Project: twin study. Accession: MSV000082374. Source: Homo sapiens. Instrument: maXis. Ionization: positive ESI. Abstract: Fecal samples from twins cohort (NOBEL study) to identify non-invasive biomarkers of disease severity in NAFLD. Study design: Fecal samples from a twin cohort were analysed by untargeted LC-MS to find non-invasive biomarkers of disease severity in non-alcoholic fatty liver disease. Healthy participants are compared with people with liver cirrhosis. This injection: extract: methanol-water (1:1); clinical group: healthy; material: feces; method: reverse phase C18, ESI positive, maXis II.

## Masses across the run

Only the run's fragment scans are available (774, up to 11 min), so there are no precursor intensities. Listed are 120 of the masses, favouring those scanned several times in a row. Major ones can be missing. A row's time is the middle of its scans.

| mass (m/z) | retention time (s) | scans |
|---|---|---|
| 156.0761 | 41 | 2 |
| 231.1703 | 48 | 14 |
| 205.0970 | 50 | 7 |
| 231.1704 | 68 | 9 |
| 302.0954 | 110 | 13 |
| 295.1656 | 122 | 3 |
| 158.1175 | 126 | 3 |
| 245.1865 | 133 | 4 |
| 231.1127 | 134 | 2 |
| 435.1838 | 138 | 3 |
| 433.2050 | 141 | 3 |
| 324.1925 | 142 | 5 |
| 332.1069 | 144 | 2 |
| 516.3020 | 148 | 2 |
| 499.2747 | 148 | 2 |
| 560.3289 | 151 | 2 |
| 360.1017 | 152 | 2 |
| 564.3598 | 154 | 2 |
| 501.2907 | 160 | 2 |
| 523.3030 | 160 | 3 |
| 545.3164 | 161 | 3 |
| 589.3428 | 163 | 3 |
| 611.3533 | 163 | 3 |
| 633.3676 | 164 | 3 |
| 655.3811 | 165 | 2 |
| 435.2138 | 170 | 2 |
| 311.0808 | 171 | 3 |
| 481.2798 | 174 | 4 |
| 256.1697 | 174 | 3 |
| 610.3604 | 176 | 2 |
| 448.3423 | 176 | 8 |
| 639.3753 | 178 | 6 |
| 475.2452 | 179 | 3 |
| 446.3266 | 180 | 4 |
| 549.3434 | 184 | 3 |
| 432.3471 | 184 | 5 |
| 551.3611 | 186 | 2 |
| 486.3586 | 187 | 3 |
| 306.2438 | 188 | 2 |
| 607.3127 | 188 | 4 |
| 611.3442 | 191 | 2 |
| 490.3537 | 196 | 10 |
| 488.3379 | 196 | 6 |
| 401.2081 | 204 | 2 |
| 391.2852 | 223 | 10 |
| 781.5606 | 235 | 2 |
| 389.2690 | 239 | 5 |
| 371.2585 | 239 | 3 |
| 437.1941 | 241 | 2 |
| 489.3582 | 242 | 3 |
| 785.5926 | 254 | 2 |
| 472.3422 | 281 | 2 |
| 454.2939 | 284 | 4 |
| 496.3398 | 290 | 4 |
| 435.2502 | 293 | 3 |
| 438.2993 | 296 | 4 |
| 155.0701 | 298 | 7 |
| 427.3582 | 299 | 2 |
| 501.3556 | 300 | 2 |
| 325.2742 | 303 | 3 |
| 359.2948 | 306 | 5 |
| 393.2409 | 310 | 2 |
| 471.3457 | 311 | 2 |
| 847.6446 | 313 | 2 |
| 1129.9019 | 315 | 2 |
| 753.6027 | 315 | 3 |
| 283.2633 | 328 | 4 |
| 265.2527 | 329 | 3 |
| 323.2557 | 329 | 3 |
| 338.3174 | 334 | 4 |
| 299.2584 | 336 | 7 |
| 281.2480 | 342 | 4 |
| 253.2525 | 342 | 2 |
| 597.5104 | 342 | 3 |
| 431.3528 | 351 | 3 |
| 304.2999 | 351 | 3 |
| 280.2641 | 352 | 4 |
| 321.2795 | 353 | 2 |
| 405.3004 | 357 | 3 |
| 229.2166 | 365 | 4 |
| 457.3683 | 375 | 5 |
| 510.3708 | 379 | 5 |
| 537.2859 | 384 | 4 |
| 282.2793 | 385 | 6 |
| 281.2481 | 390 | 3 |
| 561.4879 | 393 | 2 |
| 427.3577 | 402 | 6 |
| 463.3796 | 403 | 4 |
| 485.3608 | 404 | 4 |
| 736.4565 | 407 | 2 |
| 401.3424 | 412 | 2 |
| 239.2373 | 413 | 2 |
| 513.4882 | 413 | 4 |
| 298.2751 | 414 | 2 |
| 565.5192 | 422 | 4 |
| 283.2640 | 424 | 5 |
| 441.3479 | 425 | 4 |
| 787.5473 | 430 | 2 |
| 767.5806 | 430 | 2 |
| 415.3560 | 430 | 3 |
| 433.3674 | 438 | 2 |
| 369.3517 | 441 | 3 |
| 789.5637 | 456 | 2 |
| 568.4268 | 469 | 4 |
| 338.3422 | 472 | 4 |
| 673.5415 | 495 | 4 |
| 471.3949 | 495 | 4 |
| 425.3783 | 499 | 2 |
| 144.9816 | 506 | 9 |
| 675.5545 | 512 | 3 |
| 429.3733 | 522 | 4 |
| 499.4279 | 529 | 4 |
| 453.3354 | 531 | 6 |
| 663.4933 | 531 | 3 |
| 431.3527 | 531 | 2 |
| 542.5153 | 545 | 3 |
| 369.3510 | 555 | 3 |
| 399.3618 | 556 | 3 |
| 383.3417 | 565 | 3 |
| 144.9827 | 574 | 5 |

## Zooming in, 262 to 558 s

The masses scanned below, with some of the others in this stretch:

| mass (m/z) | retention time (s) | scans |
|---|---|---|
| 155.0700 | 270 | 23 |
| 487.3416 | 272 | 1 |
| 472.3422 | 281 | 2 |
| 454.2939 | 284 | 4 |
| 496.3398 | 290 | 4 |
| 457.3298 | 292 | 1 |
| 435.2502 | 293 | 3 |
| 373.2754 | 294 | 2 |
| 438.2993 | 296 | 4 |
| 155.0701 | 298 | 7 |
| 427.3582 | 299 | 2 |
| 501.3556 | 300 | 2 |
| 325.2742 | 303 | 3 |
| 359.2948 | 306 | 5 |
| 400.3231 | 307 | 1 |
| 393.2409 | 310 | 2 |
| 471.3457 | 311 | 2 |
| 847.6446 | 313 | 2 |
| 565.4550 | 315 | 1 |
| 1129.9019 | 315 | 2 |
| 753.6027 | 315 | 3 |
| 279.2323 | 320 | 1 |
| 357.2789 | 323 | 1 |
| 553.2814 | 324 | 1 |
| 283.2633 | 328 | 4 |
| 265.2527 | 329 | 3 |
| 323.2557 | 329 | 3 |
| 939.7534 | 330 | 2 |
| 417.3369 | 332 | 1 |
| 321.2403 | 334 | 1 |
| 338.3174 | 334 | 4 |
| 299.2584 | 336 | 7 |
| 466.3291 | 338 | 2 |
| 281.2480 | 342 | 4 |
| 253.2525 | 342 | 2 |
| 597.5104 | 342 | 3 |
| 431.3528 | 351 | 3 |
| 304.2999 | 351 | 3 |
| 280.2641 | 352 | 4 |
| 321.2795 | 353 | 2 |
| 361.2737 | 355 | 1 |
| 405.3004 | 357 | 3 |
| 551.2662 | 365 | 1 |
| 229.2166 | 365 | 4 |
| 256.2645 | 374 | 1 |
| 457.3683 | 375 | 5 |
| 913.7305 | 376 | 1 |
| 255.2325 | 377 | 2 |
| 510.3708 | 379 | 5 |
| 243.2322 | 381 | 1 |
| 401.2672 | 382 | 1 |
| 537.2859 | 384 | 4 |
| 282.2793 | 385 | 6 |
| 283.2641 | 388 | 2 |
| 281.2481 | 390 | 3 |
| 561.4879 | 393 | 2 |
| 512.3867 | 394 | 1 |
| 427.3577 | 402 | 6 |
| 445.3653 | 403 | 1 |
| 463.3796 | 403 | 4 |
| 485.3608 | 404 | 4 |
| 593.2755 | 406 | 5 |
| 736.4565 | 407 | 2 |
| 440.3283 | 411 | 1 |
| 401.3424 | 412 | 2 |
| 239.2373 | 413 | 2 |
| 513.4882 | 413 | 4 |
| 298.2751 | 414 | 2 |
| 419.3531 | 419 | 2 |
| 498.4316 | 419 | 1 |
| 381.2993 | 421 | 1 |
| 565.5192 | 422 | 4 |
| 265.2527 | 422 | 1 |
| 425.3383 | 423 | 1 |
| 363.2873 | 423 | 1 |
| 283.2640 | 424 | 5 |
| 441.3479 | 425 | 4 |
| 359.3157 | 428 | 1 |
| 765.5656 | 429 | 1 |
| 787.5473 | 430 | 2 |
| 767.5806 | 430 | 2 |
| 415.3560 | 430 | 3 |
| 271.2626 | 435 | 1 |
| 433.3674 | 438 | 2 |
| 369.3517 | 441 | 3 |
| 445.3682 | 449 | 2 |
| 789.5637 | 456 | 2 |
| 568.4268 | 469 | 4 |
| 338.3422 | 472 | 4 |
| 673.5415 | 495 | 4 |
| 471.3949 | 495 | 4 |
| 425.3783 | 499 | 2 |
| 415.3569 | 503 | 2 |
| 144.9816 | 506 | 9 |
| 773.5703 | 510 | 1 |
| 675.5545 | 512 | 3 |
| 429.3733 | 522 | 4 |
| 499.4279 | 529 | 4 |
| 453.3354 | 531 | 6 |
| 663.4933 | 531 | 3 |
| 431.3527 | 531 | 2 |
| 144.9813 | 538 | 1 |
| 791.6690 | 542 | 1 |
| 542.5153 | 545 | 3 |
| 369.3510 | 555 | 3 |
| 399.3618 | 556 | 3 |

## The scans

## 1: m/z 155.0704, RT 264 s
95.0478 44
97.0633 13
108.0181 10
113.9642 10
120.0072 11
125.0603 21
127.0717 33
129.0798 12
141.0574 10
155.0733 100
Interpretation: Mass differences fit CH2O to 125.0603. Fragments with one fitting formula: 125.0603 C7H9O2+.

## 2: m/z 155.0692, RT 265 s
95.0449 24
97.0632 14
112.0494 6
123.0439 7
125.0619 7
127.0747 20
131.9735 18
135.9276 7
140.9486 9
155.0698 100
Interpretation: Ion formula C8H11O3+; adduct and structure open. This scan alone may not settle the call.

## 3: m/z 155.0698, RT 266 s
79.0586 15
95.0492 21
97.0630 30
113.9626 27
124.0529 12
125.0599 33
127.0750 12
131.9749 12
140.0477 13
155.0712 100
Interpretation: Tentative composition C8H11O3+. This scan alone may not settle the call.

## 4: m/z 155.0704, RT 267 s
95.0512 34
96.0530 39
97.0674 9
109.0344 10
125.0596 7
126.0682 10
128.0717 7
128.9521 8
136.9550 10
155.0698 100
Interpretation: Ion formula C8H11O3+; adduct and structure open. This scan alone may not settle the call.

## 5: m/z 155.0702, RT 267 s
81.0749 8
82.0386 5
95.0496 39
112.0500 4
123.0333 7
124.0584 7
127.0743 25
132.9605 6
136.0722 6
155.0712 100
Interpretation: Ion C8H11O3+, likely [M+H]+ of C8H10O3; structure open.
Peak assignments:
  95.0496: C6H7O+
  127.0743: C7H11O2+
  155.0712: precursor
Candidates for C8H10O3 [M+H]+, with the chance of each:
  11% 4-methoxy-2,2-dimethylcyclopent-4-ene-1,3-dione, COC1=CC(=O)C(C)(C)C1=O
  89% not listed

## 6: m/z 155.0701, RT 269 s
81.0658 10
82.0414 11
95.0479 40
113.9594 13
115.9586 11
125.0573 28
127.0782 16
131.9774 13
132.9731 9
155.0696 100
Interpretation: Ion C8H11O3+, likely [M+H]+ of C8H10O3; structure open.

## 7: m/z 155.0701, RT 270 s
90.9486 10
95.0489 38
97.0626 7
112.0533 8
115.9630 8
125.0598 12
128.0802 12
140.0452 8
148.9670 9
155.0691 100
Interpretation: Ion C8H11O3+, likely [M+H]+ of C8H10O3; structure open.

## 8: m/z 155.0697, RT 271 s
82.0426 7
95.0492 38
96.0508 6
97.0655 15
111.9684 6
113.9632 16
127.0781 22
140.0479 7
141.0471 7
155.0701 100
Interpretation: Tentative composition C8H11O3+. This scan alone may not settle the call.

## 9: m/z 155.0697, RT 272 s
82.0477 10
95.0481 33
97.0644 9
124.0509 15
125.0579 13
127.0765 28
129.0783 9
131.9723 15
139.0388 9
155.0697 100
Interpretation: Tentative composition C8H11O3+.

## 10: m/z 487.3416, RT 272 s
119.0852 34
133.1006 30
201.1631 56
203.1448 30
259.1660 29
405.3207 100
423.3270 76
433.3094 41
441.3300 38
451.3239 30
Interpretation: Ion formula C30H47O5+; adduct and structure open.

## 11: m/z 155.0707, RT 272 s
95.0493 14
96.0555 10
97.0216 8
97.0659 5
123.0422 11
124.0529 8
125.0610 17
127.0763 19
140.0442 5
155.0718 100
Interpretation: Mass differences fit CO to 127.0763, CH2O to 125.0610, C2H4O2 to 95.0493. Fragments with one fitting formula: 95.0493 C6H7O+.

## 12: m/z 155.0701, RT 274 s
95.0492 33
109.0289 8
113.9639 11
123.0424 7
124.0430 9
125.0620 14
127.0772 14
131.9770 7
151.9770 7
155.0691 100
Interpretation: Tentative composition C8H11O3+.

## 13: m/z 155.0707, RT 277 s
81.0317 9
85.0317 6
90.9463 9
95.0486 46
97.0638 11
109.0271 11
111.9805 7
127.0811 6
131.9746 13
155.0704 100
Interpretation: Ion C8H11O3+, likely [M+H]+ of C8H10O3; structure open.

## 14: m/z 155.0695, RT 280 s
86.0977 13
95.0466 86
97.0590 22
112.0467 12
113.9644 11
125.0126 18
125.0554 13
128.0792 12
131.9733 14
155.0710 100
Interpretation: Not annotated.

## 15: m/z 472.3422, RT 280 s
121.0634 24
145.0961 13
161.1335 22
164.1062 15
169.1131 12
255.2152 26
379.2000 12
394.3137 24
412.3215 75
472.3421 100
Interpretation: Tentative composition C29H46NO4+. This scan alone may not settle the call.

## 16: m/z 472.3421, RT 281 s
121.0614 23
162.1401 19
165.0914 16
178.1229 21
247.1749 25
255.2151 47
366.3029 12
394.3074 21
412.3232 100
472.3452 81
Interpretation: Fragments with one fitting formula: 165.0914 C10H13O2+.

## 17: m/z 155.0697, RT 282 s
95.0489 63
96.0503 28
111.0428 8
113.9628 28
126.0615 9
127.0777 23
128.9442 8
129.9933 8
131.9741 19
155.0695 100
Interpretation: Ion formula C8H11O3+; adduct and structure open. This scan alone may not settle the call.

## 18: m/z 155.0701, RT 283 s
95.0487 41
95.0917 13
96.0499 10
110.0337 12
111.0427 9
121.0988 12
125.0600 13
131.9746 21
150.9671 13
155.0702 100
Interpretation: Ion C8H11O3+, likely [M+H]+ of C8H10O3; structure open.

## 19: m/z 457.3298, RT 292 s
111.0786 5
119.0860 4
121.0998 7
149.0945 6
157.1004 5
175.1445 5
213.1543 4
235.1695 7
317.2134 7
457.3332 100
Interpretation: Ion formula C29H45O4+; adduct and structure open.

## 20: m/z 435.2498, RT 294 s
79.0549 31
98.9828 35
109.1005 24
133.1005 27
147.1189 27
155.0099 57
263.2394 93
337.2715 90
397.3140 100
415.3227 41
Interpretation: Ion formula C21H40O7P+; adduct and structure open.

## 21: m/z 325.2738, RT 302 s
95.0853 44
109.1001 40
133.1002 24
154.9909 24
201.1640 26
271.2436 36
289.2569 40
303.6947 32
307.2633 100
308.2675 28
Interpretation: Ion formula C20H37O3+; adduct and structure open. Some main peaks are unassigned, so the spectrum may be mixed.

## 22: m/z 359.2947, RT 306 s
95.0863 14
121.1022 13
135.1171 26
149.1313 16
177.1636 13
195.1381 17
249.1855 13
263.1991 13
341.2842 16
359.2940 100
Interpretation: Ion formula C24H39O2+; adduct and structure open.
Peak assignments:
  95.0863: C7H11+
  135.1171: C10H15+
  149.1313: C11H17+
  177.1636: C13H21+
  195.1381: C12H19O2+
  249.1855: C16H25O2+
  263.1991: C17H27O2+
  341.2842: C24H37O+
  359.2940: precursor

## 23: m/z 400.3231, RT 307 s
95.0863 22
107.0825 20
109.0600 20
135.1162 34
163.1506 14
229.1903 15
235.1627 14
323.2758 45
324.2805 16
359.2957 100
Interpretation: Tentative composition C26H42NO2+. This scan alone may not settle the call.
Peak assignments:
  95.0863: C7H11+
  135.1162: C10H15+
  359.2957: C24H39O2+

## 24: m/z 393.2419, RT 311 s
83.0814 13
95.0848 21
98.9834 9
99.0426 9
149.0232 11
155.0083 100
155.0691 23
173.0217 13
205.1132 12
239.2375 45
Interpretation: Tentative composition C19H38O6P+. This scan alone may not settle the call.
Peak assignments:
  95.0848: C7H11+
  98.9834: H4O4P+
  149.0232: C8H5O3+
  155.0691: C8H11O3+
  173.0217: C3H10O6P+
  239.2375: C16H31O+
Candidates for C19H37O6P [M+H]+, with the chance of each:
  24% CPA(16:0/0:0), CCCCCCCCCCCCCCCC(=O)OCC1COP(=O)(O)O1
  76% not listed

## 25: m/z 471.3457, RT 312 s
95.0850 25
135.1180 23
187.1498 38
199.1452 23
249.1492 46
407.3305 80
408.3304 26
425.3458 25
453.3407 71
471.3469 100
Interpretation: Ion formula C30H47O4+; adduct and structure open.

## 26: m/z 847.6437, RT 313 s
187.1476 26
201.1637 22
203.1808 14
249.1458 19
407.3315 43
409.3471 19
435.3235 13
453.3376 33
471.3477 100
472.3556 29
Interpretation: No annotation.

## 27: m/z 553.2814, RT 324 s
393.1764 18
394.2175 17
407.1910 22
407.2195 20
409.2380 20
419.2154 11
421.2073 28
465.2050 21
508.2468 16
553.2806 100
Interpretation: No confident match or formula.

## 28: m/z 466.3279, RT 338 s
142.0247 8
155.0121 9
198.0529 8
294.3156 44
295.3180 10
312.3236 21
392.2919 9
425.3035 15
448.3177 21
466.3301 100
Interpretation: Ion formula C23H49NO6P+; adduct and structure open.
Peak assignments:
  198.0529: C5H13NO5P+
  294.3156: C20H40N+
  312.3236: C20H42NO+
  392.2919: C20H43NO4P+
  425.3035: C21H46O6P+
  448.3177: C23H47NO5P+
  466.3301: precursor

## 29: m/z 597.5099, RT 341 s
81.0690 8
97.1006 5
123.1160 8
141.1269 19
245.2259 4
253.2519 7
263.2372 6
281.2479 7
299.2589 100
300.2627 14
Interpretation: Ion formula C36H69O6+; adduct and structure open.
Peak assignments:
  81.0690: C6H9+
  97.1006: C7H13+
  123.1160: C9H15+
  141.1269: C9H17O+
  245.2259: C18H29+
  253.2519: C17H33O+
  263.2372: C18H31O+
  281.2479: C18H33O2+
  299.2589: C18H35O3+

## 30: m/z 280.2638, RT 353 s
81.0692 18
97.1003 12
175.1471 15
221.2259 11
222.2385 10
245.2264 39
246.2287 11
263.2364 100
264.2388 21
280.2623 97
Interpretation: Ion formula C18H34NO+; adduct and structure open.
Peak assignments:
  81.0692: C6H9+
  97.1003: C7H13+
  221.2259: C16H29+
  245.2264: C18H29+
  263.2364: C18H31O+
  280.2623: precursor

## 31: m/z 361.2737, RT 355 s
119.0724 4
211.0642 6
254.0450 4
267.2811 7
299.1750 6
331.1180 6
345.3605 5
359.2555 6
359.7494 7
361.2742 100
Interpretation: Tentative composition C23H37O3+.

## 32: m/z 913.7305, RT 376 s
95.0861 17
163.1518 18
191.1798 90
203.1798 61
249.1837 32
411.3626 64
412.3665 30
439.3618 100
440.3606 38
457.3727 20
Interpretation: Ion formula C60H97O6+; adduct and structure open.
Peak assignments:
  95.0861: C7H11+
  191.1798: C14H23+
  203.1798: C15H23+
  249.1837: C16H25O2+
  411.3626: C29H47O+

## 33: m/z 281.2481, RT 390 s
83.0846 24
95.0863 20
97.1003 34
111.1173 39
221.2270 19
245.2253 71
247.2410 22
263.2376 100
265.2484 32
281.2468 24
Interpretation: Ion formula C18H33O2+; adduct and structure open. Class: Fatty Acyls.
Peak assignments:
  83.0846: C6H11+
  95.0863: C7H11+
  97.1003: C7H13+
  111.1173: C8H15+
  221.2270: C16H29+
  245.2253: C18H29+
  263.2376: C18H31O+
  281.2468: precursor

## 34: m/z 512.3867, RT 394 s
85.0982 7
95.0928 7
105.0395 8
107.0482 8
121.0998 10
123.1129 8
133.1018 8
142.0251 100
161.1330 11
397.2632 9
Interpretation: Ion C29H55NO4P+, likely [M+H]+ of C29H54NO4P; structure open. Class: Steroids and steroid derivatives. This scan alone may not settle the call.
Peak assignments:
  107.0482: C7H7O+
  133.1018: C10H13+
  142.0251: C2H9NO4P+
  161.1330: C12H17+
Candidates for C29H54NO4P [M+H]+, with the chance of each:
  12% CC(C)CCCC(C)C1CCC2C3CCC4CC(OP(=O)(O)OCCN)CCC4(C)C3CCC12C (in silico)
  88% not listed

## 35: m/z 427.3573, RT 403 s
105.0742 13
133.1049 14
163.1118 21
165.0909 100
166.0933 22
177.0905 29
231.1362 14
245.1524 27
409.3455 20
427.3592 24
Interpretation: Ion formula C29H47O2+; adduct and structure open.
Peak assignments:
  163.1118: C11H15O+
  165.0909: C10H13O2+
  177.0905: C11H13O2+
  231.1362: C15H19O2+
  245.1524: C16H21O2+
  409.3455: C29H45O+
  427.3592: precursor
Candidates for C29H46O2 [M+H]+, with the chance of each:
  10% CC(C)=CCCC(C)=CCCC(C)CCCC1(C)CCc2c(C)c(O)c(C)c(C)c2O1
  9% Cc1c(C)c2c(c(C)c1O)CCC(C)(CCCC(C)CC=CC(C)C=CCC(C)C)O2
  81% not listed

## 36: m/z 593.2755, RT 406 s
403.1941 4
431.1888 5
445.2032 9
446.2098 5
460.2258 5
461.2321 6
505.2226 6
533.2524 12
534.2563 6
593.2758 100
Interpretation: Ion C35H37N4O5+, likely [M+H]+ of C35H36N4O5; structure open.
Peak assignments:
  403.1941: C20H27N4O5+
  431.1888: C30H25NO2+•
  445.2032: C29H25N4O+
  446.2098: C31H28NO2+
  460.2258: C32H30NO2+
  461.2321: C30H29N4O+
  505.2226: C31H29N4O3+
  533.2524: C33H33N4O3+
  593.2758: precursor
Candidates for C35H36N4O5 [M+H]+, with the chance of each:
  12% C=CC1=C(C)C2=NC1=Cc1[nH]c(c(CCC(=O)OC)c1C)C=C1N=C(C=C3N=C(O2)C(C=C)=C3C)C(C)=C1CCC(=O)OC
  10% C=CC1=C(C)c2cc3[nH]c(c4c5[nH]c(cc6nc(cc1n2)C(C)=C6CC)c(C)c5C(=O)OC4=O)C(CCC(=O)OCC)C3C
  4% C=CC1=C(C)C2=NC1=CC1=NC(=CC3=NC(=CC4=NC(=C2)C(C)=C4CCC(=O)OC)C2(CCC(=O)O2)C3(C)O)C(CC)=C1C (in silico)
  74% not listed

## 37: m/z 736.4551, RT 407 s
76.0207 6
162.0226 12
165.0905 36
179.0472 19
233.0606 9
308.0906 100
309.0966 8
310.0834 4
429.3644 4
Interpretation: Ion C39H66N3O8S+, likely [M+H]+ of C39H65N3O8S; structure open.
Peak assignments:
  76.0207: C2H6NS+
  162.0226: C5H8NO3S+
  165.0905: C10H13O2+
  233.0606: C16H9O2+

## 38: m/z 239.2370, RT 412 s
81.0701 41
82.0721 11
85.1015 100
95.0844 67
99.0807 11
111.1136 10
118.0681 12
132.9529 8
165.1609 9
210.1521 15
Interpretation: Ion formula C16H31O+; adduct and structure open. Class: Fatty Acyls. Possibly formed in the source.
Peak assignments:
  81.0701: C6H9+
  85.1015: C6H13+
  95.0844: C7H11+
  99.0807: C6H11O+

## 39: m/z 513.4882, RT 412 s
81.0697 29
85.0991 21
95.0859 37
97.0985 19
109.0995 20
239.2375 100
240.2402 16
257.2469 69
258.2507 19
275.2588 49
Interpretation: Ion formula C32H65O4+; adduct and structure open.
Peak assignments:
  81.0697: C6H9+
  95.0859: C7H11+
  239.2375: C16H31O+
  257.2469: C16H33O2+
  275.2588: C16H35O3+

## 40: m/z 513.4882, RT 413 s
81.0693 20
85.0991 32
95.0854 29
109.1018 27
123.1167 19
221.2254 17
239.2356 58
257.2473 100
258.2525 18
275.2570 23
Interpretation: Ion formula C32H65O4+; adduct and structure open.
Peak assignments:
  81.0693: C6H9+
  95.0854: C7H11+
  109.1018: C8H13+
  123.1167: C9H15+
  221.2254: C16H29+
  239.2356: C16H31O+
  257.2473: C16H33O2+
  275.2570: C16H35O3+

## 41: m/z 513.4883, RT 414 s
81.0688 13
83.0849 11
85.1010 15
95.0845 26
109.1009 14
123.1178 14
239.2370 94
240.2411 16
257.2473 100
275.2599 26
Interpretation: Ion formula C32H65O4+; adduct and structure open. Class: Fatty Acyls.
Peak assignments:
  81.0688: C6H9+
  83.0849: C6H11+
  85.1010: C6H13+
  95.0845: C7H11+
  109.1009: C8H13+
  239.2370: C16H31O+
  257.2473: C16H33O2+

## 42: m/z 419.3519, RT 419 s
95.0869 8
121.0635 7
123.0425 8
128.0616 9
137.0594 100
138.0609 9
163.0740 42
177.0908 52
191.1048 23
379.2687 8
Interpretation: Tentative composition C27H47O3+. This scan alone may not settle the call.
Peak assignments:
  137.0594: C8H9O2+
  163.0740: C10H11O2+
  177.0908: C11H13O2+

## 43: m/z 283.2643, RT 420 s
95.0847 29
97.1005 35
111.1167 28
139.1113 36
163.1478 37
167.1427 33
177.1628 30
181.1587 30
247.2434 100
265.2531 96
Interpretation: Ion formula C18H35O2+; adduct and structure open.
Peak assignments:
  95.0847: C7H11+
  97.1005: C7H13+
  111.1167: C8H15+
  139.1113: C9H15O+
  167.1427: C11H19O+
  181.1587: C12H21O+
  265.2531: C18H33O+

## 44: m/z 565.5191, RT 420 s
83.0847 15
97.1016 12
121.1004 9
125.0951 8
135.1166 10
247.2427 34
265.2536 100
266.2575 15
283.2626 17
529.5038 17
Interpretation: Ion formula C36H69O4+; adduct and structure open.
Peak assignments:
  83.0847: C6H11+
  97.1016: C7H13+
  121.1004: C9H13+
  125.0951: C8H13O+
  135.1166: C10H15+
  247.2427: C18H31+
  265.2536: C18H33O+
  283.2626: C18H35O2+

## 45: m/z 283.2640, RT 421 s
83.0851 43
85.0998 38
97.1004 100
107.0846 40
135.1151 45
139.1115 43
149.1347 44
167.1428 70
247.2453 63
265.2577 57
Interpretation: Ion formula C18H35O2+; adduct and structure open.

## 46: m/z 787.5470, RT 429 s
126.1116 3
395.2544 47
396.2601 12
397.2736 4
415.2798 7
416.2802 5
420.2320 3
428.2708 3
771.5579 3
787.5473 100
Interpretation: Ion formula C48H76NaO7+; adduct and structure open. This ion alone may not settle the call.
Peak assignments:
  395.2544: C24H36NaO3+
  397.2736: C26H37O3+
  415.2798: C24H40NaO4+
  787.5473: precursor

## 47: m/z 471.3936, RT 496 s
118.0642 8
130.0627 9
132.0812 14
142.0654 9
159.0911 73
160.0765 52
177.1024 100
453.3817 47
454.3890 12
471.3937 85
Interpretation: N-arachinoyl-5-hydroxytryptamide, CCCCCCCCCCCCCCCCCCCC(=O)NCCc1c[nH]c2ccc(O)cc12 or a close isomer (C30H50N2O2, [M+H]+). Class: Indoles and derivatives.
Peak assignments:
  118.0642: C8H8N+
  132.0812: C9H10N+
  142.0654: C10H8N+
  159.0911: C10H11N2+
  177.1024: C10H13N2O+
  453.3817: C30H49N2O+
  454.3890: C30H50N2O+•
  471.3937: precursor

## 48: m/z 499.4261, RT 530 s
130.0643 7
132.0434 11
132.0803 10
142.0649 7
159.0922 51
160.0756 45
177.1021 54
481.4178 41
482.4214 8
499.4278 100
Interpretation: Tentative: N-behenoyl-5-hydroxytryptamide (C32H54N2O2, [M+H]+), CCCCCCCCCCCCCCCCCCCCCC(=O)NCCc1c[nH]c2ccc(O)cc12, or a close isomer. Branching and double-bond position are not determined by this spectrum.
Peak assignments:
  130.0643: C9H8N+
  132.0434: C8H6NO+
  132.0803: C9H10N+
  142.0649: C10H8N+
  159.0922: C10H11N2+
  160.0756: C10H10NO+
  177.1021: C10H13N2O+
  499.4278: precursor

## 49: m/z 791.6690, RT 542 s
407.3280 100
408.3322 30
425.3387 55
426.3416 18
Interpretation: Ion formula C54H88NaO2+; adduct and structure open.

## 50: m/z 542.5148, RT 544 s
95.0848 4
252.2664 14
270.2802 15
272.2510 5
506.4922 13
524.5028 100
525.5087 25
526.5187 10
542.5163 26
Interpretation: Ion C33H68NO4+, likely [M+H]+ of C33H67NO4; structure open. Class: Sphingolipids.
Peak assignments:
  95.0848: C7H11+
  252.2664: C17H34N+
  270.2802: C17H36NO+
  506.4922: C33H64NO2+
  524.5028: C33H66NO3+
  542.5163: precursor

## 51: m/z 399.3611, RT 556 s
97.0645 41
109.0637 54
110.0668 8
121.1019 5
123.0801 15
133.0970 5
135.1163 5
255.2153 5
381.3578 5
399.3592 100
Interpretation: Ion C28H47O+, likely [M+H]+ of C28H46O; structure open.
Peak assignments:
  97.0645: C6H9O+
  109.0637: C7H9O+
  121.1019: C9H13+
  123.0801: C8H11O+
  135.1163: C10H15+
  399.3592: precursor
Candidates for C28H46O [M+H]+, with the chance of each:
  48% campest-4-en-3-one, CC(C)C(C)CCC(C)C1CCC2C3CCC4=CC(=O)CCC4(C)C3CCC12C
  10% CCC(C)CCCC(C)C1CCC2C3CCC4=CC(=O)CCC4(C)C3CCC12C
  4% CCC(CCCC1CCC2C3CCC4=CC(=O)CCC4(C)C3CCC12C)C(C)C
  4% CC(C)CCCC(C)C1CCC2C3C(C)CC4=CC(=O)CCC4(C)C3CCC12C
  4% CC(C)CCCC(C)C1CCC2C3CC(C)C4=CC(=O)CCC4(C)C3CCC12C
  30% not listed

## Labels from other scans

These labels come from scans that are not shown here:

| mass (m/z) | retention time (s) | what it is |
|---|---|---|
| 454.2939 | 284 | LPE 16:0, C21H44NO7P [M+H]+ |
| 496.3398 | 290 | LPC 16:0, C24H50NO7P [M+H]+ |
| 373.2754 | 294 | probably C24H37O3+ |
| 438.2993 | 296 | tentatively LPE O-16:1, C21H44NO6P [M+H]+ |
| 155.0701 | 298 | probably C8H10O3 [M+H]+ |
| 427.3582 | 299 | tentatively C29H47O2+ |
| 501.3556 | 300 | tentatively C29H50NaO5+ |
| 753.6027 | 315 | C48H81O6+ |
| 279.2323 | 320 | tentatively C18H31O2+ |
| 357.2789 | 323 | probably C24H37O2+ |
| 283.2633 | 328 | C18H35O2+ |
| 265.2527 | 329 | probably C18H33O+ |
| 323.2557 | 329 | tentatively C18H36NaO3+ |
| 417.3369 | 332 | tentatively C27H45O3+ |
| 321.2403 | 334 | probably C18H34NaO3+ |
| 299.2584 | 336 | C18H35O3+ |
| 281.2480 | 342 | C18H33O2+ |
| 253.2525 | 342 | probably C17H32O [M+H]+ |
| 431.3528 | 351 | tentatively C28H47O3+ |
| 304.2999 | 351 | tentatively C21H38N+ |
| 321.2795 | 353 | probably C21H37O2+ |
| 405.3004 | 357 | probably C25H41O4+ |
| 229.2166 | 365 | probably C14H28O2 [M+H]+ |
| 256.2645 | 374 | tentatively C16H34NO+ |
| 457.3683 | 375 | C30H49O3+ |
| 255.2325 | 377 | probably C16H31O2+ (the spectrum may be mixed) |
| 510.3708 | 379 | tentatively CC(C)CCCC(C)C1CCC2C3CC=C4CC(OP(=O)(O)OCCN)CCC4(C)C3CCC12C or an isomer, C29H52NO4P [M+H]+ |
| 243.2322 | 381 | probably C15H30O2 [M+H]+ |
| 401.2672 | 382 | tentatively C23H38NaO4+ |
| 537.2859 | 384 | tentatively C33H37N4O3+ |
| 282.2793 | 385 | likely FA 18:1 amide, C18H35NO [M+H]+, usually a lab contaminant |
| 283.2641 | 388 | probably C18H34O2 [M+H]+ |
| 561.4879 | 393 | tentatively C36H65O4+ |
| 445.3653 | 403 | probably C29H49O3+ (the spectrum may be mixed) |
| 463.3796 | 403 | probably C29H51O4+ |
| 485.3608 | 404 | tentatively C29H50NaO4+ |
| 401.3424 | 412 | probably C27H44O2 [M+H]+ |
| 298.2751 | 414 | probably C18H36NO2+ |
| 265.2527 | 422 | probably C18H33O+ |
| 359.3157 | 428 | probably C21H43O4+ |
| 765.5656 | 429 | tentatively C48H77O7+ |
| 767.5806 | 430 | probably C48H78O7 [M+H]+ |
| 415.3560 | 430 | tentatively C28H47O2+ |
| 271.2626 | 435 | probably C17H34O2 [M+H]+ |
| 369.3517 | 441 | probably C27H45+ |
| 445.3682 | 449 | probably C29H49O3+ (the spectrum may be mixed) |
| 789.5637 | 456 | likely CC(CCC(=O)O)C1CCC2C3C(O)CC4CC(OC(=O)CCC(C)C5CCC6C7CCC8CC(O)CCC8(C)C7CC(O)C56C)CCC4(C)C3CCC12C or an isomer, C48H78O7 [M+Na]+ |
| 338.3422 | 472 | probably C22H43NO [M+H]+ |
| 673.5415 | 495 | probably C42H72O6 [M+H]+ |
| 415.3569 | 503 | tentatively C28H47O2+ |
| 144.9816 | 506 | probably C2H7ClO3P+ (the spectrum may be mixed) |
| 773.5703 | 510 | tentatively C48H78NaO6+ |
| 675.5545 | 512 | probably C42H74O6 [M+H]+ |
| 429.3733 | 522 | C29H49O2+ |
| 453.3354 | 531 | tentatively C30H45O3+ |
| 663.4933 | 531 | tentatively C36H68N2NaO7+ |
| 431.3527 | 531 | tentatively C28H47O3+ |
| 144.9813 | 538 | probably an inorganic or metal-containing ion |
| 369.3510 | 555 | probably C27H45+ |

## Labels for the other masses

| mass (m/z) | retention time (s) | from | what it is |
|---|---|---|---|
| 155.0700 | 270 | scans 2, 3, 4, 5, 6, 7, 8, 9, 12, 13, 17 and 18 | probably C8H10O3 [M+H]+ |
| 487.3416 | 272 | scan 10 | probably C30H47O5+ |
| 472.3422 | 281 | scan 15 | tentatively C29H46NO4+ |
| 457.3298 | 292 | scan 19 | probably C29H45O4+ |
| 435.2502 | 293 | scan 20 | probably C21H40O7P+ |
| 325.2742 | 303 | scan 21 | probably C20H37O3+ (the spectrum may be mixed) |
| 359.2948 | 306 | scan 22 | C24H39O2+ |
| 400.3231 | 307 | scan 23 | tentatively C26H42NO2+ |
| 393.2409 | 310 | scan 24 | tentatively C19H38O6P+ |
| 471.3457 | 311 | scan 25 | probably C30H47O4+ |
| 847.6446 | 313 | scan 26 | unknown |
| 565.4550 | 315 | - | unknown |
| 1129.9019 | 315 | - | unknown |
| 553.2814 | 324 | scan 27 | unknown |
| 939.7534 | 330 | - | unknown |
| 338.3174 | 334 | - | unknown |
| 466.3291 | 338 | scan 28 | C23H49NO6P+ |
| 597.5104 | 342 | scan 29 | C36H69O6+ |
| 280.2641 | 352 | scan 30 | C18H34NO+ |
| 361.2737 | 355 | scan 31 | tentatively C23H37O3+ |
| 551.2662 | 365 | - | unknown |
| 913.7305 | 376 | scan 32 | C60H97O6+ |
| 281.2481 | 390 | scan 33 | C18H33O2+ |
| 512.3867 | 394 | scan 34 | probably C29H54NO4P [M+H]+ |
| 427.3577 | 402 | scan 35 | C29H47O2+ |
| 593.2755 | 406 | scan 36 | probably C35H36N4O5 [M+H]+ |
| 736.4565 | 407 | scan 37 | probably C39H65N3O8S [M+H]+ |
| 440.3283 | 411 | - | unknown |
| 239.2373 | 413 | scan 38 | C16H31O+ |
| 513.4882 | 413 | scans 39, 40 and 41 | C32H65O4+ |
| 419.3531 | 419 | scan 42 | tentatively C27H47O3+ |
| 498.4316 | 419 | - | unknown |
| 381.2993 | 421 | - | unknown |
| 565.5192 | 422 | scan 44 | C36H69O4+ |
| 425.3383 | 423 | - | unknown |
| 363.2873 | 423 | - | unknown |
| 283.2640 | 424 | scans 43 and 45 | C18H35O2+ |
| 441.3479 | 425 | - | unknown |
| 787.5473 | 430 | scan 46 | probably C48H76NaO7+ |
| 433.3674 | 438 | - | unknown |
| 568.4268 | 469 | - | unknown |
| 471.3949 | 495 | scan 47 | N-arachinoyl-5-hydroxytryptamide or an isomer, C30H50N2O2 [M+H]+ |
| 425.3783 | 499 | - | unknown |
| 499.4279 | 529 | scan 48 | tentatively N-behenoyl-5-hydroxytryptamide or an isomer, C32H54N2O2 [M+H]+ |
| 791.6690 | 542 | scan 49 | C54H88NaO2+ |
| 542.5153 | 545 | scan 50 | probably C33H67NO4 [M+H]+ |
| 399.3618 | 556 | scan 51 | probably C28H46O [M+H]+ |